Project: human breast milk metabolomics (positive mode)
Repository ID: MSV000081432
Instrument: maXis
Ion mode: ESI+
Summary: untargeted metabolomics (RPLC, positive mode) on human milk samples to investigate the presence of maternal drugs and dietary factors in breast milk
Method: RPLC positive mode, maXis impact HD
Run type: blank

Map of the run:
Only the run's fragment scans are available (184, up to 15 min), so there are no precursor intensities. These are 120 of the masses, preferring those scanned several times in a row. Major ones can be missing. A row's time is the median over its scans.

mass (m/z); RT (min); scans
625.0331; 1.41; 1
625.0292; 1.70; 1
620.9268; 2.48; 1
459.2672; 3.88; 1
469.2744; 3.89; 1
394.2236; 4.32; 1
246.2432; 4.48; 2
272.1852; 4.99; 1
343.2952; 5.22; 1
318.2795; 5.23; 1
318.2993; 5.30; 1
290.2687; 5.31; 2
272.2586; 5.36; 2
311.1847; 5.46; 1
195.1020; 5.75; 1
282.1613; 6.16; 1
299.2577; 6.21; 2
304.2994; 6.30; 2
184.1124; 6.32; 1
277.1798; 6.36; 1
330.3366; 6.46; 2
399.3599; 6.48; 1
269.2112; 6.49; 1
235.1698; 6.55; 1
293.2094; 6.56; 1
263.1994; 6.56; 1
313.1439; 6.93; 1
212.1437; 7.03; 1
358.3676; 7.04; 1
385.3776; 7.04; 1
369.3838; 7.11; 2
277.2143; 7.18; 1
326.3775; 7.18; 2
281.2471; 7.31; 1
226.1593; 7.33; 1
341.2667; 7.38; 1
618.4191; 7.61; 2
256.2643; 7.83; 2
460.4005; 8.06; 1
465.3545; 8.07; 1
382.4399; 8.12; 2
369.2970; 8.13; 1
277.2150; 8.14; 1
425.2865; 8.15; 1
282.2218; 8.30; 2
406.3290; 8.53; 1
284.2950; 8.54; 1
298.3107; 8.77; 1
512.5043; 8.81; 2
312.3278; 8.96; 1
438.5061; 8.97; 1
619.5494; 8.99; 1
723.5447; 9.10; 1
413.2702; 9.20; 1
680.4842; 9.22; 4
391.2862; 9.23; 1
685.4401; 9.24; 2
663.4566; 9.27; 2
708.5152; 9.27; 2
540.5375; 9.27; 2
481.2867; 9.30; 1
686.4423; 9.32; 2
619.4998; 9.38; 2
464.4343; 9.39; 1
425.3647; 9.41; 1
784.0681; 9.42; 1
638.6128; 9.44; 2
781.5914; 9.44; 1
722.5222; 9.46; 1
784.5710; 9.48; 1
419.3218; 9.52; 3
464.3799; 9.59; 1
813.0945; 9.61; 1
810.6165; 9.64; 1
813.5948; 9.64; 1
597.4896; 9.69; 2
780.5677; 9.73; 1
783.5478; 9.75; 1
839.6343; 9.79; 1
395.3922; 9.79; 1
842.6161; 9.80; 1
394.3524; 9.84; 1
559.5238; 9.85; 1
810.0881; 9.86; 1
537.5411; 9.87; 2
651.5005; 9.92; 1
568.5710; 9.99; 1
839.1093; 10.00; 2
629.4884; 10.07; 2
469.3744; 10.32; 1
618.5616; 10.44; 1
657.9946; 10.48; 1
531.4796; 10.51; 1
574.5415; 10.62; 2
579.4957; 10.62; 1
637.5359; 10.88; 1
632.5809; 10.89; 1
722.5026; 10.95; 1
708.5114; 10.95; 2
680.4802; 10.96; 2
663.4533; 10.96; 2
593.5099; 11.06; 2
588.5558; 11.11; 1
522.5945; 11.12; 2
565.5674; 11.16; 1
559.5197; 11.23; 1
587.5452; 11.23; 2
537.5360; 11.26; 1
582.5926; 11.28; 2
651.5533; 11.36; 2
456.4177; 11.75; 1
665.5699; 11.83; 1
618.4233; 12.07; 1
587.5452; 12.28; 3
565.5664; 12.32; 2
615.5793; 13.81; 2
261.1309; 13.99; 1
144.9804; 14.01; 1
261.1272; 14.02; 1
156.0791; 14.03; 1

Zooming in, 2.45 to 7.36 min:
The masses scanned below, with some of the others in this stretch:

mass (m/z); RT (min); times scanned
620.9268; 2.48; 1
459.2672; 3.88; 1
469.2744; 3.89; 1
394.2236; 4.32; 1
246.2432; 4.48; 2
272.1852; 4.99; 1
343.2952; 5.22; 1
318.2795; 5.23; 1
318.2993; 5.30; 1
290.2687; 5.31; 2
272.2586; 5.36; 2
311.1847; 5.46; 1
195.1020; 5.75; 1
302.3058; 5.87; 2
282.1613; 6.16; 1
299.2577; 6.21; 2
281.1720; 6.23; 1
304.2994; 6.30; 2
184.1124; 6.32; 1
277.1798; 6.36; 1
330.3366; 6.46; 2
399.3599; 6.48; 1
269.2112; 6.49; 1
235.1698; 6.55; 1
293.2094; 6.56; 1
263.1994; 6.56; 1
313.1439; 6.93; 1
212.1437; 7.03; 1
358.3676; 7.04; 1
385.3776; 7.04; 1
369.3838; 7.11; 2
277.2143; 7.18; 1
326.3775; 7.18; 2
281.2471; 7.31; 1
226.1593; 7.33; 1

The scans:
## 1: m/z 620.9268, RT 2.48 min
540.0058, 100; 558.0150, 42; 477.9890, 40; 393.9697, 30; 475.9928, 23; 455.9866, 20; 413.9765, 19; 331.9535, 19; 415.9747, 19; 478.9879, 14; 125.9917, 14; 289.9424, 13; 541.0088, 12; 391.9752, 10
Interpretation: Reads as inorganic or metal-containing ion.

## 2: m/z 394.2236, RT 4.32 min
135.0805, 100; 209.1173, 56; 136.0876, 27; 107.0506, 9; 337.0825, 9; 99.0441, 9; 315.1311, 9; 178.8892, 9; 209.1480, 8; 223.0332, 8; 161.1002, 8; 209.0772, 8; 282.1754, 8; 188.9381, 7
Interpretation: [M+NH4]+ of C21H28O6, probably Bisphenol A bis(2,3-dihydroxypropyl) ether, CC(C)(c1ccc(OCC(O)CO)cc1)c1ccc(OCC(O)CO)cc1. Likely class: Benzene and substituted derivatives.
Peak formulas, by exact mass: 99.0441: C5H7O2+; 107.0506: C7H7O+; 135.0805: C9H11O+; 209.1173: C12H17O3+ (piece *C(C)(C)c1ccc(OCC(O)CO)cc1)
Ranked candidates for C21H28O6 [M+NH4]+: 0.83 Bisphenol A bis(2,3-dihydroxypropyl) ether, CC(C)(c1ccc(OCC(O)CO)cc1)c1ccc(OCC(O)CO)cc1; 0.05 CC(C)(c1ccc(OCCOCO)cc1)c1ccc(OCCOCO)cc1; 0.12 none of these

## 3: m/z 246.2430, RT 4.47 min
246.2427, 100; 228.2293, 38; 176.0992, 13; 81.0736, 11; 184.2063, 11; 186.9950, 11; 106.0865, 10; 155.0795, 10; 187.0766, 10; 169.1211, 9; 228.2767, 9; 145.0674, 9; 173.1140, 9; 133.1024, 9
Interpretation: Ion formula probably C14H32NO2+.

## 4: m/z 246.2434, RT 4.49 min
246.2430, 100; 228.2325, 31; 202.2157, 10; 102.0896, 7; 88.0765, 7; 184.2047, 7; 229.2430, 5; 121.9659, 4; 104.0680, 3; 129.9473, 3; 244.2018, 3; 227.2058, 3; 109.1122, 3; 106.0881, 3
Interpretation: Likely formula C14H31NO2 ([M+H]+, ion C14H32NO2+).
Peak formulas, by exact mass: 88.0765: C4H10NO+; 106.0881: C4H12NO2+; 184.2047: C12H26N+ (loss of C2H6O2); 202.2157: C12H28NO+ (loss of C2H4O); 228.2325: C14H30NO+ (loss of H2O); 246.2430: precursor
Ranked candidates for C14H28O2 [M+NH4]+: 0.10 Myristic acid, CCCCCCCCCCCCCC(=O)O; 0.90 none of these

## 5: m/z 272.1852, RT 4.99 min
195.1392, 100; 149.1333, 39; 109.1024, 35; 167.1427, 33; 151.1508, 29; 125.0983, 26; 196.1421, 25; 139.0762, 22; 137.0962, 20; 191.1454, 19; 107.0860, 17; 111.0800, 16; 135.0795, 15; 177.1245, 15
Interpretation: Likely formula C14H22O4 ([M+NH4]+, ion C14H26NO4+).
Peak formulas, by exact mass: 107.0860: C8H11+; 109.1024: C8H13+; 111.0800: C7H11O+; 135.0795: C9H11O+; 137.0962: C9H13O+; 139.0762: C8H11O2+; 149.1333: C11H17+; 167.1427: C11H19O+; 191.1454: C13H19O+; 195.1392: C12H19O2+ (loss of C2H7NO2)

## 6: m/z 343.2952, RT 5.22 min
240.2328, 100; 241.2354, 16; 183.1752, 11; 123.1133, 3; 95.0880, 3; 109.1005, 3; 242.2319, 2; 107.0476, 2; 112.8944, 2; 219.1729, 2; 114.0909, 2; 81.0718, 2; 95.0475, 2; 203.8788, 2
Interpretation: The ion is C19H39N2O3+. Likely class: Carboxylic acids and derivatives.
Peak formulas, by exact mass: 183.1752: C12H23O+; 240.2328: C15H30NO+

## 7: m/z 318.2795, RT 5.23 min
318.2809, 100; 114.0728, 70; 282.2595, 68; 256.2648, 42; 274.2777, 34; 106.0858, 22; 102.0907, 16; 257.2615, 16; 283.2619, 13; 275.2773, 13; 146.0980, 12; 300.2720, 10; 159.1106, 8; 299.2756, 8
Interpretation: Neutral losses: 2 H2O to 282.2595. Small ions: 106.0858 C4H12NO2+.

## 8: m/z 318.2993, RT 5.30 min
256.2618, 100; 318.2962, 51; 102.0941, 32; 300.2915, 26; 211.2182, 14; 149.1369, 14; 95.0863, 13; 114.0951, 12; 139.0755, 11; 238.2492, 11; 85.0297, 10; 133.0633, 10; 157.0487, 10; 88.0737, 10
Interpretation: Small ions: 95.0863 C7H11+, 85.0297 C4H5O2+.

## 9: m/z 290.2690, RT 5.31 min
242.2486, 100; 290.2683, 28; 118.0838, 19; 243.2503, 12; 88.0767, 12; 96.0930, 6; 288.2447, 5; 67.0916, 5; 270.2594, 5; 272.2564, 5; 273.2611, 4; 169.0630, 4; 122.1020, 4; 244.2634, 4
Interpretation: Likely formula C16H35NO3 ([M+H]+, ion C16H36NO3+).
Peak formulas, by exact mass: 88.0767: C4H10NO+; 242.2486: C15H32NO+ (loss of CH4O2); 272.2564: C16H34NO2+ (loss of H2O); 290.2683: precursor

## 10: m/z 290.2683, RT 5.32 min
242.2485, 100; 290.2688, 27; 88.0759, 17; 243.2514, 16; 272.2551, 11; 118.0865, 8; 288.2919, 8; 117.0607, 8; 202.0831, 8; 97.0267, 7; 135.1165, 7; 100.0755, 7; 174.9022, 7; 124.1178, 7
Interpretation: Ion formula probably C16H36NO3+.
Peak formulas, by exact mass: 88.0759: C4H10NO+; 100.0755: C5H10NO+; 118.0865: C5H12NO2+; 135.1165: C10H15+; 242.2485: C15H32NO+ (loss of CH4O2); 290.2688: precursor

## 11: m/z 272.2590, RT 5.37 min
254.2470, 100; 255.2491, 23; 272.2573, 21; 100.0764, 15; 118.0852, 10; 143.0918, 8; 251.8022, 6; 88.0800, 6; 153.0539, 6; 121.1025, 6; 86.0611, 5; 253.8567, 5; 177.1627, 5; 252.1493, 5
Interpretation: Likely formula C16H33NO2 ([M+H]+, ion C16H34NO2+).
Peak formulas, by exact mass: 86.0611: C4H8NO+; 100.0764: C5H10NO+; 118.0852: C5H12NO2+; 121.1025: C9H13+; 177.1627: C13H21+; 254.2470: C16H32NO+ (loss of H2O); 272.2573: precursor

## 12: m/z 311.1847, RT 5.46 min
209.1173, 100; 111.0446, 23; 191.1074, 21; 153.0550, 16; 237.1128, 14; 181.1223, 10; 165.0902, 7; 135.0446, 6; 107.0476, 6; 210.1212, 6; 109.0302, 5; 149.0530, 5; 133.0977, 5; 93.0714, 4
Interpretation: Likely formula C17H26O5 ([M+H]+, ion C17H27O5+).
Peak formulas, by exact mass: 93.0714: C7H9+; 109.0302: C6H5O2+; 111.0446: C6H7O2+; 135.0446: C8H7O2+; 153.0550: C8H9O3+; 165.0902: C10H13O2+; 181.1223: C11H17O2+; 191.1074: C12H15O2+; 209.1173: C12H17O3+; 237.1128: C13H17O4+ (loss of C4H10O)

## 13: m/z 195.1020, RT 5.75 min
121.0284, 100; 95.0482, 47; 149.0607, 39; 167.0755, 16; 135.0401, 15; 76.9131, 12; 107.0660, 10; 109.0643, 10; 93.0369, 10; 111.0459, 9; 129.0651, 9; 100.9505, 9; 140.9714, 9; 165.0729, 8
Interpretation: Likely formula C11H14O3 ([M+H]+, ion C11H15O3+).
Peak formulas, by exact mass: 95.0482: C6H7O+; 109.0643: C7H9O+ (loss of C4H6O2); 111.0459: C6H7O2+ (loss of C5H8O); 121.0284: C7H5O2+ (loss of C4H10O); 149.0607: C9H9O2+ (loss of C2H6O)
Ranked candidates for C11H14O3 [M+H]+: 0.10 Butyl paraben, CCCCOC(=O)c1ccc(O)cc1; 0.90 none of these

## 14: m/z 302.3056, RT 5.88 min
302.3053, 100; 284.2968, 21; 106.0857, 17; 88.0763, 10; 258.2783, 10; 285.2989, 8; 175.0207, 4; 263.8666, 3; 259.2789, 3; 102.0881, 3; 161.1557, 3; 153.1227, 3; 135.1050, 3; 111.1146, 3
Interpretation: The ion is C18H40NO2+.
Peak formulas, by exact mass: 88.0763: C4H10NO+; 106.0857: C4H12NO2+; 258.2783: C16H36NO+ (loss of C2H4O); 284.2968: C18H38NO+ (loss of H2O); 302.3053: precursor
Ranked candidates: 0.25 stearic acid, CCCCCCCCCCCCCCCCCC(=O)O as [M+NH4]+; 0.03 2,2'-(Tetradecylimino)diethanol, CCCCCCCCCCCCCCN(CCO)CCO as [M+H]+; 0.72 none of these

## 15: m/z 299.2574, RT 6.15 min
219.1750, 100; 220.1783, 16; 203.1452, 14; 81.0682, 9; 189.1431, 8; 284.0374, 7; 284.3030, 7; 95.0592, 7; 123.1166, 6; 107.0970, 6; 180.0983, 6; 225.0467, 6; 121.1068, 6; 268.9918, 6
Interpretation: Ion formula probably C18H35O3+.
Peak formulas, by exact mass: 123.1166: C9H15+; 219.1750: C15H23O+
Ranked candidates for C18H34O3 [M+H]+: 0.12 FA 18:1+1O, CCCCCCCCC1OC1CCCCCCCC(=O)O; 0.88 none of these

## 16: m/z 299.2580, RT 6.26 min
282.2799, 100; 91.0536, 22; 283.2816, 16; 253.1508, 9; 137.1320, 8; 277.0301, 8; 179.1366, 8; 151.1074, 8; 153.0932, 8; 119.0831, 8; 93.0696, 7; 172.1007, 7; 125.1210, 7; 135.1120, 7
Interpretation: Not annotated.

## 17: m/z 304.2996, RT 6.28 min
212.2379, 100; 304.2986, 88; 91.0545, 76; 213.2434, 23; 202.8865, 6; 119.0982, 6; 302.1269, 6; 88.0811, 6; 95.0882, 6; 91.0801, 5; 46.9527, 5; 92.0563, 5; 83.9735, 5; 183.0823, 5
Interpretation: The ion is C21H38N+. A better scan would help confirm this.
Peak formulas, by exact mass: 91.0545: C7H7+; 212.2379: C14H30N+ (loss of C7H8); 304.2986: precursor

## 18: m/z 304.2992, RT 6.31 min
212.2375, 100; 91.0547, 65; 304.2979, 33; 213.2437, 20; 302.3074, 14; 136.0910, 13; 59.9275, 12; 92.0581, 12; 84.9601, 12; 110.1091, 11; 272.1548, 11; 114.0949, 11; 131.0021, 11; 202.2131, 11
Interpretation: Tentatively Benzododecinium, CCCCCCCCCCCC[N+](C)(C)Cc1ccccc1 or a related isomer (C21H38N, [M]+).
Peak formulas, by exact mass: 91.0547: C7H7+; 212.2375: C14H30N+ (loss of C7H8); 304.2979: precursor

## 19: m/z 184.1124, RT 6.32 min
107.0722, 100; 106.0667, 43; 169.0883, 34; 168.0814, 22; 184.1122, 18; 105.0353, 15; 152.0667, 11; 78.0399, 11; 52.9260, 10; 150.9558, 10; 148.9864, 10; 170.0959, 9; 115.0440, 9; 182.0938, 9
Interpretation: Neutral losses: C6H6 to 106.0667. Candidate ion formulas, none certain: C13H14N+, score 0.97. Top candidate: [M+H]+ of C13H13N. Assuming C13H14N+: assigned product ions: 170.0959 C12H12N+, 168.0814 C12H10N+, 106.0667 C7H8N+.

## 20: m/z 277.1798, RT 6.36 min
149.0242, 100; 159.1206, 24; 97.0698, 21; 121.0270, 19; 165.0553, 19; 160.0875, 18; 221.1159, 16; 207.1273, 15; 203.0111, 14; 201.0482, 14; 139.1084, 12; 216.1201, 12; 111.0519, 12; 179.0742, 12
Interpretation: Ion formula probably C17H25O3+. A better scan would help confirm this. Some main peaks are unassigned, so the spectrum may be mixed.

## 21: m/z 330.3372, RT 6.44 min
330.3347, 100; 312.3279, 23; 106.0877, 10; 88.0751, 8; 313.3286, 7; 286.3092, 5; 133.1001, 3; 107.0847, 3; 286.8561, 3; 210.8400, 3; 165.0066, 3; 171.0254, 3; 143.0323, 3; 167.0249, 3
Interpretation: The ion is C20H44NO2+.
Peak formulas, by exact mass: 88.0751: C4H10NO+; 106.0877: C4H12NO2+; 107.0847: C8H11+; 286.3092: C18H40NO+ (loss of C2H4O); 312.3279: C20H42NO+ (loss of H2O); 330.3347: precursor
Ranked candidates: 0.10 eicosanoate, CCCCCCCCCCCCCCCCCCCC(=O)O as [M+NH4]+; 0.06 18-(2-hydroxyethylamino)octadecan-7-ol, CCCCCCC(O)CCCCCCCCCCCNCCO as [M+H]+; 0.84 none of these

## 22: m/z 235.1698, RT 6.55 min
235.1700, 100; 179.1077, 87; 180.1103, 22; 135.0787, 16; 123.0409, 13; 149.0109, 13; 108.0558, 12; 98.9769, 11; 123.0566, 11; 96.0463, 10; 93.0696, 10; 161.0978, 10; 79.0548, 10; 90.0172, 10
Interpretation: Likely formula C15H22O2 ([M+H]+, ion C15H23O2+).
Peak formulas, by exact mass: 79.0548: C6H7+; 93.0696: C7H9+; 161.0978: C11H13O+ (loss of C4H10O); 179.1077: C11H15O2+ (loss of C4H8); 235.1700: precursor

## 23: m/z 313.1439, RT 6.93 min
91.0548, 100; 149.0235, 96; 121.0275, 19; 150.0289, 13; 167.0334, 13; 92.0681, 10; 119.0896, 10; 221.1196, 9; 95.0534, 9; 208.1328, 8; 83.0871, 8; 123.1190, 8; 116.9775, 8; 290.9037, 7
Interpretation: Likely formula C19H20O4 ([M+H]+, ion C19H21O4+). Likely class: Benzene and substituted derivatives.
Peak formulas, by exact mass: 83.0871: C6H11+; 91.0548: C7H7+; 121.0275: C7H5O2+; 149.0235: C8H5O3+; 167.0334: C8H7O4+; 221.1196: C13H17O3+ (loss of C6H4O)
Ranked candidates for C19H20O4 [M+H]+: 0.25 Benzyl butyl phthalate, CCCCOC(=O)c1ccccc1C(=O)OCc1ccccc1; 0.06 Neopentyl glycol dibenzoate, CC(C)(COC(=O)c1ccccc1)COC(=O)c1ccccc1; 0.69 none of these

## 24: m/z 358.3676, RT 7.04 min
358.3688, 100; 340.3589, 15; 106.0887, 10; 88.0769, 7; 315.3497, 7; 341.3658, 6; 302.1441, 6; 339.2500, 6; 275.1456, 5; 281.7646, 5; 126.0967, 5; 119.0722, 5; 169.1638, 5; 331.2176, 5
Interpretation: Ion formula probably C22H48NO2+.

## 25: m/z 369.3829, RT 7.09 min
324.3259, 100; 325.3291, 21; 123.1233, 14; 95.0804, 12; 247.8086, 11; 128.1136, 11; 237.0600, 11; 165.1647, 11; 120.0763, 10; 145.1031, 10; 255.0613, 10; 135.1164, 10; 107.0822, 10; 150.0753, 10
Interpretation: Neutral losses: C2H7N to 324.3259. Small ions: 165.1647 C12H21+. Candidate ion formulas, none certain: C23H49N2O+, score 0.10.

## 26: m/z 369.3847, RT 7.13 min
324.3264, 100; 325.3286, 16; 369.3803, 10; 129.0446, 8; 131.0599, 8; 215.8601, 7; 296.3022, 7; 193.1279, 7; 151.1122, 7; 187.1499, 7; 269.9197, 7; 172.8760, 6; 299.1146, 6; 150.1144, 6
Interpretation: Neutral losses: C2H7N to 324.3264. Candidate ion formulas, none certain: C23H49N2O+, score 0.18.

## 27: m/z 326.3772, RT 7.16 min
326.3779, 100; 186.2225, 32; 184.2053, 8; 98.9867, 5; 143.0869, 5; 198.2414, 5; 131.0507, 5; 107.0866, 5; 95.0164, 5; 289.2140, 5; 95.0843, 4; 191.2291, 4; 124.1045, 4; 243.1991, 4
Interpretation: Tentatively Didecyl-dimethylammonium, CCCCCCCCCC[N+](C)(C)CCCCCCCCCC or a related isomer (C22H48N, [M]+).

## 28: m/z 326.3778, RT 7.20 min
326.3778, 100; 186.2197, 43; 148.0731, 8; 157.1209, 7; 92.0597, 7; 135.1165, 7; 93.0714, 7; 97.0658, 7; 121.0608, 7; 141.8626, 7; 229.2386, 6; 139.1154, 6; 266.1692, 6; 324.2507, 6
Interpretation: Ion formula probably C22H48N+. A better scan would help confirm this.

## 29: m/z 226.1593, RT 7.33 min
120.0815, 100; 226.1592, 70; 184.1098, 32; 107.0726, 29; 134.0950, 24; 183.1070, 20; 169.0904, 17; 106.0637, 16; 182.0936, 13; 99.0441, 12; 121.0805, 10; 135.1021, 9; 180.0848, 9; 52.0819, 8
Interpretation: Small ions: 120.0815 C8H10N+.

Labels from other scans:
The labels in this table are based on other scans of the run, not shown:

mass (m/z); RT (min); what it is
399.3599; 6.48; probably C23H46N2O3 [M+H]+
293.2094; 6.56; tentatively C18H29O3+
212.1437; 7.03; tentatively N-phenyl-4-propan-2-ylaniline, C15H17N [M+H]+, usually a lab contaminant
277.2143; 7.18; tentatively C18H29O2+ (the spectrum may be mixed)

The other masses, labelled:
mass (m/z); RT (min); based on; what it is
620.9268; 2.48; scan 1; probably an inorganic or metal-containing ion
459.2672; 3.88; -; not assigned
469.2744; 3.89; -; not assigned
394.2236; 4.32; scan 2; likely Bisphenol A bis(2,3-dihydroxypropyl) ether, C21H28O6 [M+NH4]+, usually a lab contaminant
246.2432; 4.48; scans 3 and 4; probably C14H31NO2 [M+H]+
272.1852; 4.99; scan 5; probably C14H22O4 [M+NH4]+
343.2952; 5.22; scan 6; C19H39N2O3+
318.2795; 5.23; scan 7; not assigned
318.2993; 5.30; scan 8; not assigned
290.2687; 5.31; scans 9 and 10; probably C16H35NO3 [M+H]+
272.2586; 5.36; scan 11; probably C16H33NO2 [M+H]+
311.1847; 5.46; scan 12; probably C17H26O5 [M+H]+
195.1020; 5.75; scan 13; probably C11H14O3 [M+H]+
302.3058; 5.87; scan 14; C18H40NO2+
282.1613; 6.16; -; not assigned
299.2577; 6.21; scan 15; tentatively C18H35O3+
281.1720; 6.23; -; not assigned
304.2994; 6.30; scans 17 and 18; tentatively Benzododecinium or an isomer, C21H38N [M]+, usually a lab contaminant
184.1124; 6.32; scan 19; not assigned
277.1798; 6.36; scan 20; tentatively C17H25O3+ (the spectrum may be mixed)
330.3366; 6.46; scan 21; C20H44NO2+
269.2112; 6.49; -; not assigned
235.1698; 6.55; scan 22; probably C15H22O2 [M+H]+
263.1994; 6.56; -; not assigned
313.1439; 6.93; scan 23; probably C19H20O4 [M+H]+
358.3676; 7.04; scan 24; tentatively C22H48NO2+
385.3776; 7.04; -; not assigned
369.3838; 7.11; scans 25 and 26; not assigned
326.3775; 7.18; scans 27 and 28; tentatively Didecyl-dimethylammonium or an isomer, C22H48N [M]+, usually a lab contaminant
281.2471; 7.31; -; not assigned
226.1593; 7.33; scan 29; not assigned